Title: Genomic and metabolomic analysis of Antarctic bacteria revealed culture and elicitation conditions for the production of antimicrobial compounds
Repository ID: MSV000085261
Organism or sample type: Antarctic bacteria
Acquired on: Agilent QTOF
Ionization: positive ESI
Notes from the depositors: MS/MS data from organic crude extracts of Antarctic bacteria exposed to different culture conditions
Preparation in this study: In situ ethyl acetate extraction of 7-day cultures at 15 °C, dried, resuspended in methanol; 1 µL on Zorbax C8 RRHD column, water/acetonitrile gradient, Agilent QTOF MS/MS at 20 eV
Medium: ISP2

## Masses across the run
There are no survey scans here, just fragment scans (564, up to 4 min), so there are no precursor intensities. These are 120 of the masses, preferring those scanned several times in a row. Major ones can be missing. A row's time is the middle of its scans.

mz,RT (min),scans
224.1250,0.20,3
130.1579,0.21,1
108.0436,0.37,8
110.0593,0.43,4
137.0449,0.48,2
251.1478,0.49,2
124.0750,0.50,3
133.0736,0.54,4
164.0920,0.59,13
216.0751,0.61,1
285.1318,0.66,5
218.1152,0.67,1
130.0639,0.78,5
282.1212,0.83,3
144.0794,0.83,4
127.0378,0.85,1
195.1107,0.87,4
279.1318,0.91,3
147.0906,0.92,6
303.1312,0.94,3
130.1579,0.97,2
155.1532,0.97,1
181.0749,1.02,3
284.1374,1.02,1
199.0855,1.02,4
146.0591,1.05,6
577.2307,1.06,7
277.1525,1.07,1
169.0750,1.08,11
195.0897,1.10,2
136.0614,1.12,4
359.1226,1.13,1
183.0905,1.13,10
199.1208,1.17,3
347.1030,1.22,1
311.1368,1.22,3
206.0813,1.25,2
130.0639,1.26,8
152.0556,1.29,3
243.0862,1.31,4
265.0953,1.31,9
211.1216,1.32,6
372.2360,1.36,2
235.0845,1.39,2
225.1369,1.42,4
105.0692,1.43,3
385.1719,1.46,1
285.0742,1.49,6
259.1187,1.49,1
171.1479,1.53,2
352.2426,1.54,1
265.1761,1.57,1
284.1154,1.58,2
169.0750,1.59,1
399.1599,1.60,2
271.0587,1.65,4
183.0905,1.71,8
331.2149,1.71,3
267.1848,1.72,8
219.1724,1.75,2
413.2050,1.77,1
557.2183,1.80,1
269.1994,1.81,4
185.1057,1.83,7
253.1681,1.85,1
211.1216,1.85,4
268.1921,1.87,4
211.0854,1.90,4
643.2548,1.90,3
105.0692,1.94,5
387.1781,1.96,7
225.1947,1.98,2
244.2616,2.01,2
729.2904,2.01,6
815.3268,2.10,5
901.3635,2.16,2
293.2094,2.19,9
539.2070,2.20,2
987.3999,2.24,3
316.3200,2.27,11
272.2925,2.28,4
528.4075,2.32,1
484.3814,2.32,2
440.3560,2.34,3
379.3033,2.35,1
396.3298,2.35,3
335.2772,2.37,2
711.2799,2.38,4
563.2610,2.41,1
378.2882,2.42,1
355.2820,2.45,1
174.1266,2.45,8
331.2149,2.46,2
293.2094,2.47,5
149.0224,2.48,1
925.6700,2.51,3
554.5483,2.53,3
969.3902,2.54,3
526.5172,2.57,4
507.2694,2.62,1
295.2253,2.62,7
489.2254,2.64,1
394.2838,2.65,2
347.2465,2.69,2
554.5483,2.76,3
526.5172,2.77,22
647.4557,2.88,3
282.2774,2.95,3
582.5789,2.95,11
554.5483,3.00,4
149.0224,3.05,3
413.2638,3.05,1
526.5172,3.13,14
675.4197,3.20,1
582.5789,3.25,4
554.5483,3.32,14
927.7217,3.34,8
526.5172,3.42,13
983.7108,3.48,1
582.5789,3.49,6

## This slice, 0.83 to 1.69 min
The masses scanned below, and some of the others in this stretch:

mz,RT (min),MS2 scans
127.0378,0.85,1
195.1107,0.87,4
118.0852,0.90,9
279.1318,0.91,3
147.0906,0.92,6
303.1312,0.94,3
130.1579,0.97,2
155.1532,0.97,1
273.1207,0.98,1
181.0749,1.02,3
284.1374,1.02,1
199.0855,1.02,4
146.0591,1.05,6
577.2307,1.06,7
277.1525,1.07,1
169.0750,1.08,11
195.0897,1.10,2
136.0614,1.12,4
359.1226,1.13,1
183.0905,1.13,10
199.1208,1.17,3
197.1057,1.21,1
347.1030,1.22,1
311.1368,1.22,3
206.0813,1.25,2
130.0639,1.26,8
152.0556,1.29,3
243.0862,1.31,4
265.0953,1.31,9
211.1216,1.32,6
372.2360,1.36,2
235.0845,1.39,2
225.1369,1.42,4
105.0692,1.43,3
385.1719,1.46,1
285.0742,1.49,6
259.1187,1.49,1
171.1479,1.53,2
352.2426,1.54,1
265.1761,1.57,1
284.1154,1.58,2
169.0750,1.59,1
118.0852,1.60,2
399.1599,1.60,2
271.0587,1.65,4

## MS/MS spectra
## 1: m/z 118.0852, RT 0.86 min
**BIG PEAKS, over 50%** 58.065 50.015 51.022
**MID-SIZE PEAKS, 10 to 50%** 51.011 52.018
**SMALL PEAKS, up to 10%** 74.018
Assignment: Ion formula C5H12NO2+; adduct and structure open. Confidence 0.96.
Peak assignments: 51.022 C4H3+; 58.065 C3H8N+

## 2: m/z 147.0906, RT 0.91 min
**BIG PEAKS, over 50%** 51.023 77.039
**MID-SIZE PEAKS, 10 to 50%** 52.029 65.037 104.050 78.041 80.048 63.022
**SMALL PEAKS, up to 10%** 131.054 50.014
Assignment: Ion formula C9H11N2+; adduct and structure open. Confidence 1.00.
Peak assignments: 51.023 C4H3+; 63.022 C5H3+; 65.037 C5H5+; 77.039 C6H5+; 80.048 C5H6N+; 104.050 C7H6N+

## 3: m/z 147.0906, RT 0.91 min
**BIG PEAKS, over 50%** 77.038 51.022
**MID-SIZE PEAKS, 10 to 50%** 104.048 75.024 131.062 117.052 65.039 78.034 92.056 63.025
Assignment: Ion formula C9H11N2+; adduct and structure open. Confidence 1.00.
Peak assignments: 51.022 C4H3+; 65.039 C5H5+; 77.038 C6H5+; 78.034 C5H4N+; 104.048 C7H6N+; 131.062 C8H7N2+

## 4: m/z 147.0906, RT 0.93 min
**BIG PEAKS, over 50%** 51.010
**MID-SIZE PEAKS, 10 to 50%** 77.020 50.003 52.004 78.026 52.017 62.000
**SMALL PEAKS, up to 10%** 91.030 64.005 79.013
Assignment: Ion formula C9H11N2+; adduct and structure open. This ion alone may not settle the call. Confidence 0.95.
Peak assignments: 50.003 C3N+; 52.017 C3H2N+; 91.030 C5H3N2+

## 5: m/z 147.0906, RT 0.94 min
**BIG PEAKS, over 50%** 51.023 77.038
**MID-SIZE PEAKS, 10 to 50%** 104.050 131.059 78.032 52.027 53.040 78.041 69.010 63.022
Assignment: Ion formula C9H11N2+; adduct and structure open. Confidence 1.00.
Peak assignments: 51.023 C4H3+; 53.040 C4H5+; 63.022 C5H3+; 77.038 C6H5+; 78.032 C5H4N+; 104.050 C7H6N+; 131.059 C8H7N2+

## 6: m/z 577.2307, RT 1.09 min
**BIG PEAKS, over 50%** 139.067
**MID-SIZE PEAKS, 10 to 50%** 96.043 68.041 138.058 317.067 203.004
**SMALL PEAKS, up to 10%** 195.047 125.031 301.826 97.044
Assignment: Best formula C32H33FN2O7 as [M+H]+; not identified further.
Peak assignments: 96.043 C5H6NO+; 139.067 C7H8FN2+; 317.067 C16H13O7+

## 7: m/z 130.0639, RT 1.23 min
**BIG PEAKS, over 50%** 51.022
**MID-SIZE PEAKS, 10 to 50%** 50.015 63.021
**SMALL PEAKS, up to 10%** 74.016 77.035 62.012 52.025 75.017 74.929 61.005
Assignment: [M+H]+, C9H7N, c1ccc2ncccc2c1, Quinoline [level 2]. Class: Quinolines and derivatives.
Peak assignments: 51.022 C4H3+; 63.021 C5H3+

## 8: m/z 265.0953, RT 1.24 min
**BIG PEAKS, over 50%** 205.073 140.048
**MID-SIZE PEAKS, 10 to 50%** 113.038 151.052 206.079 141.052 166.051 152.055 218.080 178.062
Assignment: Likely formula C16H12N2O2 ([M+H]+, ion C16H13N2O2+). Confidence 0.97.
Peak assignments: 113.038 C9H5+; 140.048 C10H6N+; 205.073 C14H9N2+
Ranked candidates for C16H12N2O2 [M+H]+: Perlolyrine, OCc1ccc(-c2nccc3c2[nH]c2ccccc23)o1, p=0.22; 2-(1H-indolizino[8,7-b]indol-2-yl)acetic acid, O=C(O)CC1=Cn2ccc3c4ccccc4nc-3c2C1, p=0.07; [2-(9H-pyrido[3,4-b]indol-1-yl)furan-3-yl]methanol, OCc1ccoc1-c1nccc2c1[nH]c1ccccc12, p=0.03; something else, p=0.68

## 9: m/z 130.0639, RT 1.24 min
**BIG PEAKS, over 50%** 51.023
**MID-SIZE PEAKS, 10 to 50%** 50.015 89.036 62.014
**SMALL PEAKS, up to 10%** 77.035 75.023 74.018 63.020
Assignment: Neutral formula C9H7N ([M+H]+); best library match Quinoline, SMILES c1ccc2ncccc2c1. Compound class: Organoheterocyclic compounds / Quinolines and derivatives.
Peak assignments: 51.023 C4H3+

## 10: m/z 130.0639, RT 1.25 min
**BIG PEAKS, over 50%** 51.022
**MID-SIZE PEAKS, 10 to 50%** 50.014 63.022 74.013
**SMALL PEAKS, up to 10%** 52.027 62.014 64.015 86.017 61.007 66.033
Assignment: Formula C9H7N, ion [M+H]+. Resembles Quinoline (c1ccc2ncccc2c1) but not peak for peak; possibly an isomer. (Organoheterocyclic compounds > Quinolines and derivatives).
Peak assignments: 51.022 C4H3+; 63.022 C5H3+

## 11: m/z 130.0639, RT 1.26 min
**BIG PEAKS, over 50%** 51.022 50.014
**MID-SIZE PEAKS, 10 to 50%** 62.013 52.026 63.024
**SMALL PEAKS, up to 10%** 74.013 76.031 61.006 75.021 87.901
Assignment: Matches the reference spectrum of Quinoline. Formula C9H7N, ion [M+H]+, structure c1ccc2ncccc2c1. (Organoheterocyclic compounds / Quinolines and derivatives).
Peak assignments: 51.022 C4H3+; 63.024 C5H3+

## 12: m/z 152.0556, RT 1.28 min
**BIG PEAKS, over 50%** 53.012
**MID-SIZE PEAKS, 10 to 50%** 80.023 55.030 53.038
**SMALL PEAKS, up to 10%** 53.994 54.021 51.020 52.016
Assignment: Ion formula C5H6N5O+; adduct and structure open. Confidence 1.00. Likely class: Imidazopyrimidines.
Peak assignments: 53.012 C2HN2+; 55.030 C2H3N2+; 80.023 C3H2N3+

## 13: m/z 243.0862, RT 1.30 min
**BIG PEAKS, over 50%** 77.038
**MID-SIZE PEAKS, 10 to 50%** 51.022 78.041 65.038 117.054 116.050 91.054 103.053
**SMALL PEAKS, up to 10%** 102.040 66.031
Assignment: C12H10N4O2, [M+H]+: lumichrome or an isomer (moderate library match). Cc1cc2nc3[nH]c(=O)[nH]c(=O)c3nc2cc1C. Compound class: Organoheterocyclic compounds > Pteridines and derivatives.
Peak assignments: 51.022 C4H3+; 65.038 C5H5+; 77.038 C6H5+; 91.054 C7H7+; 103.053 C8H7+; 116.050 C8H6N+

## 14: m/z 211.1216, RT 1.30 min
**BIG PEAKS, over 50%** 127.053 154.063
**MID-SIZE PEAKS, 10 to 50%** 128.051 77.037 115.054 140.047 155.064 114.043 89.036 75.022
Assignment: Likely formula C14H14N2 ([M+H]+, ion C14H15N2+). Confidence 0.94.
Peak assignments: 77.037 C6H5+; 115.054 C9H7+; 127.053 C10H7+; 128.051 C9H6N+
Ranked candidates for C14H14N2 [M+H]+: 1-propyl-9H-pyrido[3,4-b]indole, CCCc1nccc2c1[nH]c1ccccc12, p=0.41; something else, p=0.59

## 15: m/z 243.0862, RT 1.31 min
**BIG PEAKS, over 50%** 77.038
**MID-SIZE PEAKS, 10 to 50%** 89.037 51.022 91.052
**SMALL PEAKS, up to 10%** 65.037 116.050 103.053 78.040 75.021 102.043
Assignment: Tentative: lumichrome (C12H10N4O2, [M+H]+), Cc1cc2nc3[nH]c(=O)[nH]c(=O)c3nc2cc1C, or a close isomer. (Pteridines and derivatives).
Peak assignments: 51.022 C4H3+; 77.038 C6H5+; 89.037 C7H5+; 103.053 C8H7+; 116.050 C8H6N+

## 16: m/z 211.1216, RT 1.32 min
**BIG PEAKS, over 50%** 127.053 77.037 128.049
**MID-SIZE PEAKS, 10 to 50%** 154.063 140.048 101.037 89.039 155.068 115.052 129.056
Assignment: Likely formula C14H14N2 ([M+H]+, ion C14H15N2+). Confidence 0.94.
Peak assignments: 77.037 C6H5+; 89.039 C7H5+; 101.037 C8H5+; 115.052 C9H7+; 127.053 C10H7+; 128.049 C9H6N+; 140.048 C10H6N+
Ranked candidates for C14H14N2 [M+H]+: 1-propyl-9H-pyrido[3,4-b]indole, CCCc1nccc2c1[nH]c1ccccc12, p=0.41; something else, p=0.59

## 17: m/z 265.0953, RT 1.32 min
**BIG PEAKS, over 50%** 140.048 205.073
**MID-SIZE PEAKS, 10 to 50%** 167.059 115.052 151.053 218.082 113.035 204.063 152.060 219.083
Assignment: Likely formula C16H12N2O2 ([M+H]+, ion C16H13N2O2+). Confidence 0.96.
Peak assignments: 113.035 C4H5N2O2+; 140.048 C10H6N+; 151.053 C12H7+; 167.059 C11H7N2+
Ranked candidates for C16H12N2O2 [M+H]+: Perlolyrine, OCc1ccc(-c2nccc3c2[nH]c2ccccc23)o1, p=0.22; 2-(1H-indolizino[8,7-b]indol-2-yl)acetic acid, O=C(O)CC1=Cn2ccc3c4ccccc4nc-3c2C1, p=0.07; [2-(9H-pyrido[3,4-b]indol-1-yl)furan-3-yl]methanol, OCc1ccoc1-c1nccc2c1[nH]c1ccccc12, p=0.03; something else, p=0.68

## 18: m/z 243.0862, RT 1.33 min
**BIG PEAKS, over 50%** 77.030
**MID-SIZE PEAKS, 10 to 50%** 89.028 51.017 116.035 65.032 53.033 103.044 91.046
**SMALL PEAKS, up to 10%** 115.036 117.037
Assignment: Ion formula C12H11N4O2+; adduct and structure open. A better scan would help confirm this. Some main peaks are unassigned, so the spectrum may be mixed.

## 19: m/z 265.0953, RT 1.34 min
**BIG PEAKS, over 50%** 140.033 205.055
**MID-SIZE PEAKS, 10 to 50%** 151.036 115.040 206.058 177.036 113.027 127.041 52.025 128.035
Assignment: Ion formula C16H13N2O2+; adduct and structure open. A better scan would help confirm this. Some main peaks are unassigned, so the spectrum may be mixed.

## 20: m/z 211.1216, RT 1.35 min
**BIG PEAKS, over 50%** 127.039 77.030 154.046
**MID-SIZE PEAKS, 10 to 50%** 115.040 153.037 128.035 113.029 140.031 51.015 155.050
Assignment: Best ion formula, uncertain: C14H15N2+. A better scan would help confirm this. Some main peaks are unassigned, so the spectrum may be mixed.

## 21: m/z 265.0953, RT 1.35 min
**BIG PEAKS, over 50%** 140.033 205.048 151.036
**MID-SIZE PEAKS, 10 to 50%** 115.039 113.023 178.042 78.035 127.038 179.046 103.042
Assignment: Ion formula C16H13N2O2+; adduct and structure open. A better scan would help confirm this. Some main peaks are unassigned, so the spectrum may be mixed.

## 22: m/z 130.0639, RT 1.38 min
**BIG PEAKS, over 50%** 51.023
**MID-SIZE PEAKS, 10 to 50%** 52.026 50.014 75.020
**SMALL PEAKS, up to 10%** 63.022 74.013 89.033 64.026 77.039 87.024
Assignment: Ion formula C9H8N+; adduct and structure open. Confidence 0.99. Likely class: Quinolines and derivatives.
Peak assignments: 51.023 C4H3+; 63.022 C5H3+; 77.039 C6H5+

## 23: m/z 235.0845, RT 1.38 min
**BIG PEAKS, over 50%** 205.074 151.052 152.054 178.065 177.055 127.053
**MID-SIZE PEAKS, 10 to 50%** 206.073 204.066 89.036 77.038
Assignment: Likely formula C15H10N2O ([M+H]+, ion C15H11N2O+). Confidence 0.78.
Peak assignments: 77.038 C6H5+; 127.053 C10H7+; 178.065 C13H8N+; 205.074 C14H9N2+

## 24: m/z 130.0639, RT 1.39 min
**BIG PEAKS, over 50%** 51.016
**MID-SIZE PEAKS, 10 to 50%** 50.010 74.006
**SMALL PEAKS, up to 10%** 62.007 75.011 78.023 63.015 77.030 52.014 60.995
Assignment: Best ion formula, uncertain: C9H8N+. Some main peaks are unassigned, so the spectrum may be mixed.

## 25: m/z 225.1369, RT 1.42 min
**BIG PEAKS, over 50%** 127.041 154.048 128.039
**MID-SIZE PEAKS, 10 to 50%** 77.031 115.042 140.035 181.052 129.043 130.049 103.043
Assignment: Ion formula C15H17N2+; adduct and structure open. A better scan would help confirm this. Some main peaks are unassigned, so the spectrum may be mixed.

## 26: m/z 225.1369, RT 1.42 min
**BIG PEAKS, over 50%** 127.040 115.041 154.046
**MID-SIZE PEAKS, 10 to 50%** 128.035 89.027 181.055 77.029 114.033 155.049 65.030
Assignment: Likely formula C15H16N2 ([M+H]+, ion C15H17N2+). A better scan would help confirm this. Confidence 0.79.
Ranked candidates for C15H16N2 [M+H]+: 1-butyl-9H-pyrido[3,4-b]indole, CCCCc1nccc2c1[nH]c1ccccc12, p=0.21; 1-(2-methylpropyl)-9H-pyrido[3,4-b]indole, CC(C)Cc1nccc2c1[nH]c1ccccc12, p=0.15; something else, p=0.64

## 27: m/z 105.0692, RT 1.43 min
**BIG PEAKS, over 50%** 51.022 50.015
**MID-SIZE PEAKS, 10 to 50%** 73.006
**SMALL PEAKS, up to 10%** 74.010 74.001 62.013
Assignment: Ion formula C8H9+; adduct and structure open. Confidence 1.00.
Peak assignments: 51.022 C4H3+

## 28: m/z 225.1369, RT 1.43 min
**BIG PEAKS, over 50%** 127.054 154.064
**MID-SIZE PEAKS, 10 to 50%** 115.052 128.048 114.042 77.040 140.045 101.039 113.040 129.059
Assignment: Likely formula C15H16N2 ([M+H]+, ion C15H17N2+). Confidence 0.82.
Peak assignments: 77.040 C6H5+; 101.039 C8H5+; 113.040 C9H5+; 127.054 C10H7+; 128.048 C9H6N+; 154.064 C11H8N+
Ranked candidates for C15H16N2 [M+H]+: 1-butyl-9H-pyrido[3,4-b]indole, CCCCc1nccc2c1[nH]c1ccccc12, p=0.23; 1-(2-methylpropyl)-9H-pyrido[3,4-b]indole, CC(C)Cc1nccc2c1[nH]c1ccccc12, p=0.17; something else, p=0.60

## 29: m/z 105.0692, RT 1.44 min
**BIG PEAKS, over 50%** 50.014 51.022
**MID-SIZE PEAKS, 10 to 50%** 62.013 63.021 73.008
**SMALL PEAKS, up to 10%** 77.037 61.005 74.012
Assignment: Ion formula C8H9+; adduct and structure open. Confidence 1.00.
Peak assignments: 51.022 C4H3+; 77.037 C6H5+

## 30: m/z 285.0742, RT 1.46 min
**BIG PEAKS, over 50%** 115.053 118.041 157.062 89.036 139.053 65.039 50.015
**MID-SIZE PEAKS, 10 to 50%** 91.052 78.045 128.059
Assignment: Likely formula C16H12O5 ([M+H]+, ion C16H13O5+). Confidence 0.99.
Peak assignments: 65.039 C5H5+; 91.052 C7H7+; 115.053 C9H7+; 139.053 C11H7+
Ranked candidates for C16H12O5 [M+H]+: Glycitein, COc1cc2c(=O)c(-c3ccc(O)cc3)coc2cc1O, p=0.27; something else, p=0.73

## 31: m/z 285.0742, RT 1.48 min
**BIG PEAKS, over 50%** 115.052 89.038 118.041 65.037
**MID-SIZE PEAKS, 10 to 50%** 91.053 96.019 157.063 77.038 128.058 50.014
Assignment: Likely formula C16H12O5 ([M+H]+, ion C16H13O5+). Confidence 0.98.
Peak assignments: 65.037 C5H5+; 77.038 C6H5+; 89.038 C7H5+; 91.053 C7H7+; 157.063 C11H9O+
Ranked candidates for C16H12O5 [M+H]+: Glycitein, COc1cc2c(=O)c(-c3ccc(O)cc3)coc2cc1O, p=0.27; something else, p=0.73

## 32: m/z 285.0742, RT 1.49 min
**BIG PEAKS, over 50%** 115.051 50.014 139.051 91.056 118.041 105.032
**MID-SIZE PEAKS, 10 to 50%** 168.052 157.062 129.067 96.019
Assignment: Ion formula C16H13O5+; adduct and structure open. A better scan would help confirm this. Some main peaks are unassigned, so the spectrum may be mixed.

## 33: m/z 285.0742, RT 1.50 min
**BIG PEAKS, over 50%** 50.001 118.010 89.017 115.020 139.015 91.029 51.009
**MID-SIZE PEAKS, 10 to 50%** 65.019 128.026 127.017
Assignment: Ion formula C16H13O5+; adduct and structure open. A better scan would help confirm this. Some main peaks are unassigned, so the spectrum may be mixed.

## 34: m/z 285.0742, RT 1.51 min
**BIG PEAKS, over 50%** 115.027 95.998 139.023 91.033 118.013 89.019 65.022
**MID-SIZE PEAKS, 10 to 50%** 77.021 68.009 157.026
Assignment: Ion formula C16H13O5+; adduct and structure open. A better scan would help confirm this. Some main peaks are unassigned, so the spectrum may be mixed.

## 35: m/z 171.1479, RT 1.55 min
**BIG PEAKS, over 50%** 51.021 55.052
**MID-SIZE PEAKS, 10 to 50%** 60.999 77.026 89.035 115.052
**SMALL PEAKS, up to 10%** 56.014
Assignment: Ion formula C9H19N2O+; adduct and structure open. A better scan would help confirm this. Some main peaks are unassigned, so the spectrum may be mixed.

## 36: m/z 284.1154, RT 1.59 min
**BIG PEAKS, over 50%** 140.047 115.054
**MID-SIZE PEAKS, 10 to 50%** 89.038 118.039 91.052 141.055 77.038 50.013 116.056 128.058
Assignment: Best ion formula, uncertain: C17H15N3Na+. Confidence 0.56.
Peak assignments: 77.038 C6H5+; 89.038 C7H5+; 115.054 C9H7+; 140.047 C8H7NNa+
Ranked candidates for C17H15N3 [M+Na]+: Yellow OB, Cc1ccccc1N=Nc1c(N)ccc2ccccc12, p=0.46; something else, p=0.54

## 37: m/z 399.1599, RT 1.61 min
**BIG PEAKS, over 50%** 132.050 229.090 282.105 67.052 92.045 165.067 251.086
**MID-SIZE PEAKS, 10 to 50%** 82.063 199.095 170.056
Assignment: Formula: undetermined. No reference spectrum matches.

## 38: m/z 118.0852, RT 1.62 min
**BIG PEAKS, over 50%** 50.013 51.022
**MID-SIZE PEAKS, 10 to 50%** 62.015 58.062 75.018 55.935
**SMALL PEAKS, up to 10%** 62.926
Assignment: Best ion formula, uncertain: C5H12NO2+. Confidence 0.67.
Peak assignments: 51.022 C4H3+

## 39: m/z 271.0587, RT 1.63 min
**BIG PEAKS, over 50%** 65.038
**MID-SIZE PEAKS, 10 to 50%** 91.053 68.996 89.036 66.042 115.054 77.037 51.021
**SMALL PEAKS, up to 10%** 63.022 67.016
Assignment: Ion formula C15H11O5+; adduct and structure open. Confidence 1.00.
Peak assignments: 51.021 C4H3+; 63.022 C5H3+; 65.038 C5H5+; 68.996 C3HO2+; 77.037 C6H5+; 91.053 C7H7+; 115.054 C9H7+

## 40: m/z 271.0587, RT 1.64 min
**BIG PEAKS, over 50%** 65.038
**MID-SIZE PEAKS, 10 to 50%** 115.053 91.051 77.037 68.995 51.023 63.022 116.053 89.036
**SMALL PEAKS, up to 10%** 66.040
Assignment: Ion formula C15H11O5+; adduct and structure open. A better scan would help confirm this. Confidence 0.97.
Peak assignments: 51.023 C4H3+; 63.022 C5H3+; 65.038 C5H5+; 77.037 C6H5+; 115.053 C9H7+

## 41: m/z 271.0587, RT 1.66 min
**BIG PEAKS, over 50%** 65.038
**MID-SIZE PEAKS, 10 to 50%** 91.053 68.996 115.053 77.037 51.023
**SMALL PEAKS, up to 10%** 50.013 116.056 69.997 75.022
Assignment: Ion formula C15H11O5+; adduct and structure open. Confidence 1.00.
Peak assignments: 51.023 C4H3+; 65.038 C5H5+; 68.996 C3HO2+; 77.037 C6H5+; 91.053 C7H7+; 115.053 C9H7+

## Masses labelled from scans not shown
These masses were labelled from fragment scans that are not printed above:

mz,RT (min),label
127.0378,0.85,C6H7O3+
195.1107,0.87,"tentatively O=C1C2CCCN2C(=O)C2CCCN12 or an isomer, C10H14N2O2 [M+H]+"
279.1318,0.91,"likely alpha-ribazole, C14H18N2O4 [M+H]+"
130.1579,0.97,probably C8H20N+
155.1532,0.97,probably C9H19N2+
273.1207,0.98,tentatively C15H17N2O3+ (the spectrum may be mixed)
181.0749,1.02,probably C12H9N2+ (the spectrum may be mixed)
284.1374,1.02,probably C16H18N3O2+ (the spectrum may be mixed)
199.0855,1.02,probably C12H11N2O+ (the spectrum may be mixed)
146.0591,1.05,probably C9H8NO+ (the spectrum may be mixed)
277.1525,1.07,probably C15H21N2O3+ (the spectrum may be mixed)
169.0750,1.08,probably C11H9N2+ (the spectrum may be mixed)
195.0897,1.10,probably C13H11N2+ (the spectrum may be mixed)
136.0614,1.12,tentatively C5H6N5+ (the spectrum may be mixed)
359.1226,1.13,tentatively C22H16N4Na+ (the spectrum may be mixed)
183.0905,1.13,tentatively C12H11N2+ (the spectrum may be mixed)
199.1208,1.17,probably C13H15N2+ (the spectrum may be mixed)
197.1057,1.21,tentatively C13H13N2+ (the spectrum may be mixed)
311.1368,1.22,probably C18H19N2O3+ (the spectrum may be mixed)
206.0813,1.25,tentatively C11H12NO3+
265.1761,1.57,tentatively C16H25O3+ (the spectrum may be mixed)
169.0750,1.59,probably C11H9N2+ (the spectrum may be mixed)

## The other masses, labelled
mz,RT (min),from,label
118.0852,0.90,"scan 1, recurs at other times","C5H12NO2+ (perhaps background, or a peak's tail)"
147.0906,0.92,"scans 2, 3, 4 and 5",C9H11N2+
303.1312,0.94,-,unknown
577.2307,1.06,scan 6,probably C32H33FN2O7 [M+H]+
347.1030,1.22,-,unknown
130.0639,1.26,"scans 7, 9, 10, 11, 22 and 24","putatively Quinoline, C9H7N [M+H]+"
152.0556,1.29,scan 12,C5H6N5O+
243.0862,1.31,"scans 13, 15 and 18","tentatively lumichrome or an isomer, C12H10N4O2 [M+H]+"
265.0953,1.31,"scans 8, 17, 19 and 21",probably C16H12N2O2 [M+H]+
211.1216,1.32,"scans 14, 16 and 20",probably C14H14N2 [M+H]+
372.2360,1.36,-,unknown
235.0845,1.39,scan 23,probably C15H10N2O [M+H]+
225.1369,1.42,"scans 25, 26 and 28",probably C15H16N2 [M+H]+
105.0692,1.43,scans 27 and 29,C8H9+
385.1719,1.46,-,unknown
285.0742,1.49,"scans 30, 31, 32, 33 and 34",probably C16H12O5 [M+H]+
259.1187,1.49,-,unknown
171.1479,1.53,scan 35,probably C9H19N2O+ (the spectrum may be mixed)
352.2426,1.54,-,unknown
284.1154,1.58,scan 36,tentatively C17H15N3Na+
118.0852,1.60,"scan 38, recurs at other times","tentatively C5H12NO2+ (perhaps background, or a peak's tail)"
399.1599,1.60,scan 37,unknown
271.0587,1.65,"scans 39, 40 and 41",C15H11O5+